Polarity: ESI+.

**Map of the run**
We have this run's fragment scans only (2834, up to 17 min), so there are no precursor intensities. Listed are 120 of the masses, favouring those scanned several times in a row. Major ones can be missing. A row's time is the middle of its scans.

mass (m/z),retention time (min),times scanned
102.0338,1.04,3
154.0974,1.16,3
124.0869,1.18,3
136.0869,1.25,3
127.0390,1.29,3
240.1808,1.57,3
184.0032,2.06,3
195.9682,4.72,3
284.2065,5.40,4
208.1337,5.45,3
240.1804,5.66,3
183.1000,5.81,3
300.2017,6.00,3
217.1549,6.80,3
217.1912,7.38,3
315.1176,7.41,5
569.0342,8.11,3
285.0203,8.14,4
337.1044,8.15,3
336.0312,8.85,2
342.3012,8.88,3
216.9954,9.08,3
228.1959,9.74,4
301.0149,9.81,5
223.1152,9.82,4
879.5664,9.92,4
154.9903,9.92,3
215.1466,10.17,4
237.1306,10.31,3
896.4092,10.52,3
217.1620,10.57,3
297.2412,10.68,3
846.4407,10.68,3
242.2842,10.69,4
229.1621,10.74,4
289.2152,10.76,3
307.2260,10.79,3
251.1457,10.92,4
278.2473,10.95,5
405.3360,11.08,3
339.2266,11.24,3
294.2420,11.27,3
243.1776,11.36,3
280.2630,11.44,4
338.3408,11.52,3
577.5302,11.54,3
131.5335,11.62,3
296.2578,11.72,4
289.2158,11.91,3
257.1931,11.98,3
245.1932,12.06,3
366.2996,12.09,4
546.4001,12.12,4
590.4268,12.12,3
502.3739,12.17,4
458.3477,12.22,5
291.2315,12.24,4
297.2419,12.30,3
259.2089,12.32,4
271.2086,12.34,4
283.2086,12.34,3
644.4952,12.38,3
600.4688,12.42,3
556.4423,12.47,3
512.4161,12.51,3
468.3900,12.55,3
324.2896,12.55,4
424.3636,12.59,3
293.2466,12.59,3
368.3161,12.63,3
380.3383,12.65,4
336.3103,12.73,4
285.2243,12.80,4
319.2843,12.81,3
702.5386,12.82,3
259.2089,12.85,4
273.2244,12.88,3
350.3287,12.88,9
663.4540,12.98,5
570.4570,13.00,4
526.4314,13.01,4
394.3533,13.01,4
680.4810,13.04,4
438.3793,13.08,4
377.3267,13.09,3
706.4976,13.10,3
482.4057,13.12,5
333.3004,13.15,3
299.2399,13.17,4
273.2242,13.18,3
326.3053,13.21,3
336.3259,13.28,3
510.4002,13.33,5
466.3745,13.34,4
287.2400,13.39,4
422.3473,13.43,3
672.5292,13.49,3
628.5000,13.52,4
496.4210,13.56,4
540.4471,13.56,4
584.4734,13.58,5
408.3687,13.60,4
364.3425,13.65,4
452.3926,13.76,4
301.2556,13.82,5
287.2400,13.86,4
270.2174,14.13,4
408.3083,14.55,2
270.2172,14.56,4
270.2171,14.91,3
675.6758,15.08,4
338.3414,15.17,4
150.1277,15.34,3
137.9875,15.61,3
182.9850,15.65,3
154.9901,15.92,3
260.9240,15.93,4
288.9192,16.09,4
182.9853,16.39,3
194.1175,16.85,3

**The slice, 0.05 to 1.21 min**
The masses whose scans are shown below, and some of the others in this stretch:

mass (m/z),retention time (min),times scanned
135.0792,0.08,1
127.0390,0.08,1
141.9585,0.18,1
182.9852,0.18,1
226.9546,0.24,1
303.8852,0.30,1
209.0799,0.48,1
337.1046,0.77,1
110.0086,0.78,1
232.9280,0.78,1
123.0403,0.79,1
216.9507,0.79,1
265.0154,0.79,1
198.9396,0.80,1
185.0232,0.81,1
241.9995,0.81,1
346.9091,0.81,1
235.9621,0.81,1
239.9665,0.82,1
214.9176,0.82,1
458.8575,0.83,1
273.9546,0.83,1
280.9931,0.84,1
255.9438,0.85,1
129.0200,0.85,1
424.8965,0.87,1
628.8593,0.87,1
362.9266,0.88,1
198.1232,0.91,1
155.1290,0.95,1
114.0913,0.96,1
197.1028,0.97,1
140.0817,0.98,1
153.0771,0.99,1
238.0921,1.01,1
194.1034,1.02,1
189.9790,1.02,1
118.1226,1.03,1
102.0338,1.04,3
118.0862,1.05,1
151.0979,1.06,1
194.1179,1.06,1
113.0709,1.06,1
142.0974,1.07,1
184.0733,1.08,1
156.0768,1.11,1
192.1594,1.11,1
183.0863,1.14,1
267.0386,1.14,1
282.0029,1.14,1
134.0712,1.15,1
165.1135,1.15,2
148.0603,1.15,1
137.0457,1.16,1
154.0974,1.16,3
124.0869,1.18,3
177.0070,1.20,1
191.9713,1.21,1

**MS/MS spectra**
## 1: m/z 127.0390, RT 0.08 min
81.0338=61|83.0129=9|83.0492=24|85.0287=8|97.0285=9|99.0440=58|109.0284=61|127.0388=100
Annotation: Composition C6H7O3+; not identified further. Confidence 1.00.
Fragment ions:
127.0388 C6H7O3+ precursor
109.0284 C6H5O2+
99.0440 C5H7O2+
97.0285 C5H5O2+
85.0287 C4H5O2+
83.0492 C5H7O+
83.0129 C4H3O2+
81.0338 C5H5O+

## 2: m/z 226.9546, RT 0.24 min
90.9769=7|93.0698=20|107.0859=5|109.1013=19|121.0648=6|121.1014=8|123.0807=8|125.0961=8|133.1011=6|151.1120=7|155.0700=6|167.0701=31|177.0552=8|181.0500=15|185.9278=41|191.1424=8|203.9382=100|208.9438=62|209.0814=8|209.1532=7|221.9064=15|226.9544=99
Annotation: Precursor loses H2O to 208.9438.

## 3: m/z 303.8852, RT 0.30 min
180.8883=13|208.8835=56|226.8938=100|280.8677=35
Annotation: Likely inorganic or metal-containing ion. Confidence 0.80.

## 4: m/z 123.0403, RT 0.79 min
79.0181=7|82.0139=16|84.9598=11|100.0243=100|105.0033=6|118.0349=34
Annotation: Reads as magnesium adduct ion (MgC4H7N2O+). Confidence 0.89.

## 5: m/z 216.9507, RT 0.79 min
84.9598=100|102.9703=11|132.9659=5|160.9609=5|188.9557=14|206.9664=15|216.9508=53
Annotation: Likely inorganic or metal-containing ion. Confidence 0.80.

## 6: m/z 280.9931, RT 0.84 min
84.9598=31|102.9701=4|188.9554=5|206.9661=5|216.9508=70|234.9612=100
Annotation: Likely inorganic or metal-containing ion. Confidence 0.80.

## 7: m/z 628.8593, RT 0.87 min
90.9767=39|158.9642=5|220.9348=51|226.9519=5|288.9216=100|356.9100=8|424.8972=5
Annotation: Likely inorganic or metal-containing ion. Confidence 0.80.

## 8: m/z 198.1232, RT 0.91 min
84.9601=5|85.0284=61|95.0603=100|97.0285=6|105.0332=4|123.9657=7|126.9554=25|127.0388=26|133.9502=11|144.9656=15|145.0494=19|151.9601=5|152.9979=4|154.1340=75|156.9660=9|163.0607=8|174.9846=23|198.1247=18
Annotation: Formula candidates: C9H16N3O2+, score 0.10. Precursor loses CO2 to 154.1340. Low-mass fragments fit 95.0603 C5H7N2+, 85.0284 C4H5O2+.

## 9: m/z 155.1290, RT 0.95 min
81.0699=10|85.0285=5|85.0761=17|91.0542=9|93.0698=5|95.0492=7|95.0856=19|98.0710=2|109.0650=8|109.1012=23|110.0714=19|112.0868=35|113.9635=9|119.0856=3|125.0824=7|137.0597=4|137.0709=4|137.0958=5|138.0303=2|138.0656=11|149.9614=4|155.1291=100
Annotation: C7H15N4+; most likely C7H14N4 as [M+H]+. No structure assigned.

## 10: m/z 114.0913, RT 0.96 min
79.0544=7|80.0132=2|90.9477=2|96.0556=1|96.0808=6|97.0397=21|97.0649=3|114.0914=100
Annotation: Composition C6H12NO+; not identified further.

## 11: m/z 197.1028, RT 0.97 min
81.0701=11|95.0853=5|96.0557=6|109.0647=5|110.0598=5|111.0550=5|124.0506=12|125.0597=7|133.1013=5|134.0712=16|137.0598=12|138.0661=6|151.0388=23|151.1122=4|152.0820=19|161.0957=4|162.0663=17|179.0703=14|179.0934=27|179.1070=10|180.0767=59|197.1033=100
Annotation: C8H13N4O2+; most likely C8H12N4O2 as [M+H]+. No structure assigned. Confidence 0.84.
Fragment ions:
197.1033 C8H13N4O2+ precursor
180.0767 C8H10N3O2+
179.0934 C8H11N4O+
162.0663 C8H8N3O+
152.0820 C7H10N3O+
138.0661 C6H8N3O+
134.0712 C7H8N3+
124.0506 C5H6N3O+
111.0550 C5H7N2O+
110.0598 C6H8NO+
96.0557 C4H6N3+
81.0701 C6H9+

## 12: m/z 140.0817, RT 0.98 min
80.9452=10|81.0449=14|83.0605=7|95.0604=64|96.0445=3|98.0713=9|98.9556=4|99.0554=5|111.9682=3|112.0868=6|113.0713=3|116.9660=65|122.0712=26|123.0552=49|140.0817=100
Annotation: C6H10N3O+; most likely C6H9N3O as [M+H]+. No structure assigned. Confidence 0.91. Class: Organonitrogen compounds.
Fragment ions:
140.0817 C6H10N3O+ precursor
123.0552 C6H7N2O+
122.0712 C6H8N3+
113.0713 C5H9N2O+
112.0868 C5H10N3+
99.0554 C4H7N2O+
98.0713 C4H8N3+
96.0445 C5H6NO+
95.0604 C5H7N2+
83.0605 C4H7N2+
81.0449 C4H5N2+
Candidates for C6H9N3O [M+H]+, with the chance of each:
histidinal, NC(C=O)Cc1c[nH]cn1: 0.43
2-(2,3-dihydro-1,3-oxazol-2-yl)-3-iminoprop-1-en-1-amine, N=CC(=CN)C1NC=CO1: 0.03
something else: 0.54

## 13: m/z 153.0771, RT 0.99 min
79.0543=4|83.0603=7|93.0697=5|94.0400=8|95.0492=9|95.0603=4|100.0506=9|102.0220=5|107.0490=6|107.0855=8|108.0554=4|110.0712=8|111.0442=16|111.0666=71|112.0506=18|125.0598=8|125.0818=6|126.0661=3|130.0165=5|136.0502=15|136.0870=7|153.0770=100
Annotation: C6H9N4O+; most likely C6H8N4O as [M+H]+. No structure assigned. Confidence 0.86.
Fragment ions:
153.0770 C6H9N4O+ precursor
136.0502 C6H6N3O+
125.0818 C5H9N4+
112.0506 C4H6N3O+
111.0666 C4H7N4+
110.0712 C5H8N3+
108.0554 C5H6N3+
100.0506 C3H6N3O+
95.0603 C5H7N2+
94.0400 C4H4N3+
83.0603 C4H7N2+

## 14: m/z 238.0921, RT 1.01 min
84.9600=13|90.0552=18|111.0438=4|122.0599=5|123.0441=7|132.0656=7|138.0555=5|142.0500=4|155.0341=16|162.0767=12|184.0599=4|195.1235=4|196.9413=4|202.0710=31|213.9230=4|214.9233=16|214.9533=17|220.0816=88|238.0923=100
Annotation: C8H16NO7+; most likely C8H15NO7 as [M+H]+. No structure assigned. Confidence 0.76.
Fragment ions:
238.0923 C8H16NO7+ precursor
220.0816 C8H14NO6+
202.0710 C8H12NO5+
184.0599 C8H10NO4+
162.0767 C6H12NO4+
155.0341 C7H7O4+
142.0500 C6H8NO3+
138.0555 C7H8NO2+
132.0656 C5H10NO3+
123.0441 C7H7O2+
122.0599 C7H8NO+
111.0438 C6H7O2+
90.0552 C3H8NO2+
Candidates for C8H15NO7 [M+H]+, with the chance of each:
N-acetyl-glucosaminic acid, CC(=O)NC(C(=O)O)C(O)C(O)C(O)CO: 0.07
2-(2,3,4,5,6-pentahydroxyhexylideneamino)acetic acid, O=C(O)CN=CC(O)C(O)C(O)C(O)CO: 0.05
something else: 0.88

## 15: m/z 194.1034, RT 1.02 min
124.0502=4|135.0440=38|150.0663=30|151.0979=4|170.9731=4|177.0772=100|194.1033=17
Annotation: C8H12N5O+; most likely C8H11N5O as [M+H]+. No structure assigned. Confidence 0.96.
Fragment ions:
194.1033 C8H12N5O+ precursor
177.0772 C8H9N4O+
151.0979 C7H11N4+
150.0663 C7H8N3O+
124.0502 C5H6N3O+

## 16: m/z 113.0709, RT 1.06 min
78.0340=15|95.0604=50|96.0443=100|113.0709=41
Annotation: C5H9N2O+; most likely C5H8N2O as [M+H]+. No structure assigned. Confidence 0.92.
Fragment ions:
113.0709 C5H9N2O+ precursor
96.0443 C5H6NO+
95.0604 C5H7N2+
78.0340 C5H4N+

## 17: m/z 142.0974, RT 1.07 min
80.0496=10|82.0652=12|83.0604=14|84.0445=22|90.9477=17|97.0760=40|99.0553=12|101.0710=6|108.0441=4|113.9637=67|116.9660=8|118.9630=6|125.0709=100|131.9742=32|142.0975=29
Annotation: C6H12N3O+; most likely C6H11N3O as [M+H]+. No structure assigned. Confidence 0.97.
Fragment ions:
142.0975 C6H12N3O+ precursor
125.0709 C6H9N2O+
101.0710 C4H9N2O+
99.0553 C4H7N2O+
97.0760 C5H9N2+
84.0445 C4H6NO+
83.0604 C4H7N2+
82.0652 C5H8N+
80.0496 C5H6N+

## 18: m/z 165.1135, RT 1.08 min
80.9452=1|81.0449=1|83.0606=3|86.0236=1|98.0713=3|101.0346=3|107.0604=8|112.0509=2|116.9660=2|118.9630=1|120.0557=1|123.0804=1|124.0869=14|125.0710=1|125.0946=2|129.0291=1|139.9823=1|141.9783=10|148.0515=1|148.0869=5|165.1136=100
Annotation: Composition C8H13N4+; not identified further. Confidence 0.95.
Fragment ions:
165.1136 C8H13N4+ precursor
148.0869 C8H10N3+
124.0869 C6H10N3+
120.0557 C6H6N3+
107.0604 C6H7N2+
98.0713 C4H8N3+
83.0606 C4H7N2+
81.0449 C4H5N2+

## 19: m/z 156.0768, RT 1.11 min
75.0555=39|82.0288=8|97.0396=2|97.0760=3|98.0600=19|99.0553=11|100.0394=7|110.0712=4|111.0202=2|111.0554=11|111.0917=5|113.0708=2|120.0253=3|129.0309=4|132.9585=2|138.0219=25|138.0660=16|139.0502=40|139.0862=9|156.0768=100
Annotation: C6H10N3O2+; most likely C6H9N3O2 as [M+H]+. No structure assigned. Confidence 0.92.
Fragment ions:
156.0768 C6H10N3O2+ precursor
139.0502 C6H7N2O2+
138.0660 C6H8N3O+
113.0708 C5H9N2O+
111.0554 C5H7N2O+
110.0712 C5H8N3+
100.0394 C4H6NO2+
99.0553 C4H7N2O+
98.0600 C5H8NO+
97.0760 C5H9N2+
97.0396 C4H5N2O+
82.0288 C4H4NO+
75.0555 C2H7N2O+

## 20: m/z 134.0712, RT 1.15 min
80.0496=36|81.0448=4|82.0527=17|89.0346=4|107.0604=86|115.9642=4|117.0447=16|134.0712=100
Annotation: Composition C7H8N3+; not identified further. Confidence 1.00.
Fragment ions:
134.0712 C7H8N3+ precursor
117.0447 C7H5N2+
107.0604 C6H7N2+
81.0448 C4H5N2+
80.0496 C5H6N+

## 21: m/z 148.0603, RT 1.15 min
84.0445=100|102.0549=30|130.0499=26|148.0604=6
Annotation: Best structure, with high confidence: glutamic acid, NC(CCC(=O)O)C(=O)O (C5H9NO4, [M+H]+). Confidence 0.94. Class: Carboxylic acids and derivatives.
Fragment ions:
148.0604 C5H10NO4+ precursor
130.0499 C5H8NO3+
102.0549 C4H8NO2+
84.0445 C4H6NO+
Candidates for C5H9NO4 [M+H]+, with the chance of each:
glutamic acid, NC(CCC(=O)O)C(=O)O: 0.94
something else: 0.06

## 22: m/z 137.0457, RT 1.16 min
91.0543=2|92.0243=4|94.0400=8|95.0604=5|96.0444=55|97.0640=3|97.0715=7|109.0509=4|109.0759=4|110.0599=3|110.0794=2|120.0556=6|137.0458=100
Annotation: C5H5N4O+; most likely C5H4N4O as [M+H]+. No structure assigned.

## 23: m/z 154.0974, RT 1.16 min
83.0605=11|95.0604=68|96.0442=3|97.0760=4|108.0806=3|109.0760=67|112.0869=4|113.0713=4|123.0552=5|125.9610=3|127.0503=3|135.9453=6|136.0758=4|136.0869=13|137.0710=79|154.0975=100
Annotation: C7H12N3O+; most likely C7H11N3O as [M+H]+. No structure assigned. Confidence 0.93.
Fragment ions:
154.0975 C7H12N3O+ precursor
137.0710 C7H9N2O+
136.0869 C7H10N3+
123.0552 C6H7N2O+
113.0713 C5H9N2O+
112.0869 C5H10N3+
109.0760 C6H9N2+
97.0760 C5H9N2+
96.0442 C5H6NO+
95.0604 C5H7N2+
83.0605 C4H7N2+

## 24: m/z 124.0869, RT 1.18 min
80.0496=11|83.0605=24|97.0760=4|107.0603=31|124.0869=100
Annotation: Composition C6H10N3+; not identified further. Confidence 1.00.
Fragment ions:
124.0869 C6H10N3+ precursor
107.0603 C6H7N2+
97.0760 C5H9N2+
83.0605 C4H7N2+
80.0496 C5H6N+

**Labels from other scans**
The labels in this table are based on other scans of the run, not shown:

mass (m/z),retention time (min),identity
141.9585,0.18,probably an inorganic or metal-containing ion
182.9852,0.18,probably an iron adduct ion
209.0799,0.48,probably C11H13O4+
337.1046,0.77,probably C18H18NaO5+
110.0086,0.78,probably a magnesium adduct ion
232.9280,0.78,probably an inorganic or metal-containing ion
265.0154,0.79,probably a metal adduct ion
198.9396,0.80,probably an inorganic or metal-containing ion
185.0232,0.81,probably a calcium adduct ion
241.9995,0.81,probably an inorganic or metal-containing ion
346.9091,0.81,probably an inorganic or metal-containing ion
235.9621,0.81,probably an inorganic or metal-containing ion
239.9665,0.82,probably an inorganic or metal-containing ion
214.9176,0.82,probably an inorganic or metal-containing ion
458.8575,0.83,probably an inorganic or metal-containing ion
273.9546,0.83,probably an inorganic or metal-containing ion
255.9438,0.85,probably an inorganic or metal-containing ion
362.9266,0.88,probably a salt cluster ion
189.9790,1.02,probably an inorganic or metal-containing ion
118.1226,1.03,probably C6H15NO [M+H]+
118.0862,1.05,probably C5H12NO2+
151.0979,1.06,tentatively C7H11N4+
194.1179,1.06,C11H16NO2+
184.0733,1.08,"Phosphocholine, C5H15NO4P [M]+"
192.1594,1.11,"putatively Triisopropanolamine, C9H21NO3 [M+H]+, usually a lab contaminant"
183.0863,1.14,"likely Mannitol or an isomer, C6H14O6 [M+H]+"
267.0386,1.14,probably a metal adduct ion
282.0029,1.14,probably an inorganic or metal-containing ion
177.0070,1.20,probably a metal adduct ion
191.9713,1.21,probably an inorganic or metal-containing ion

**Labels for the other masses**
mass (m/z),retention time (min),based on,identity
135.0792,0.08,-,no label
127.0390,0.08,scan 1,C6H7O3+
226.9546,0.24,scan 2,no label
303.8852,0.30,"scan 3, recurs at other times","probably an inorganic or metal-containing ion (perhaps background, or a peak's tail)"
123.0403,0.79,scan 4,probably a magnesium adduct ion
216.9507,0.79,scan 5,probably an inorganic or metal-containing ion
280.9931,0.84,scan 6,probably an inorganic or metal-containing ion
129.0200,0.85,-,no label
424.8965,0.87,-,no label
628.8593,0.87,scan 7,probably an inorganic or metal-containing ion
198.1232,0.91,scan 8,no label
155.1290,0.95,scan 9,probably C7H14N4 [M+H]+
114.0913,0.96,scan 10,probably C6H12NO+
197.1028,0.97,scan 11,probably C8H12N4O2 [M+H]+
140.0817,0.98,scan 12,probably C6H9N3O [M+H]+
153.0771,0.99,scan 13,probably C6H8N4O [M+H]+
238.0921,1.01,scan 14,probably C8H15NO7 [M+H]+
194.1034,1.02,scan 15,probably C8H11N5O [M+H]+
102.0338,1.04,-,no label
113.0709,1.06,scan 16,probably C5H8N2O [M+H]+
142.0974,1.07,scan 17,probably C6H11N3O [M+H]+
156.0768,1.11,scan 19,probably C6H9N3O2 [M+H]+
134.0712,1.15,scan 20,C7H8N3+
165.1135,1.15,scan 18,C8H13N4+
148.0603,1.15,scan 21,"glutamic acid, C5H9NO4 [M+H]+"
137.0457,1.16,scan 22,probably C5H4N4O [M+H]+
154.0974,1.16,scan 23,probably C7H11N3O [M+H]+
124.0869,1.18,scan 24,C6H10N3+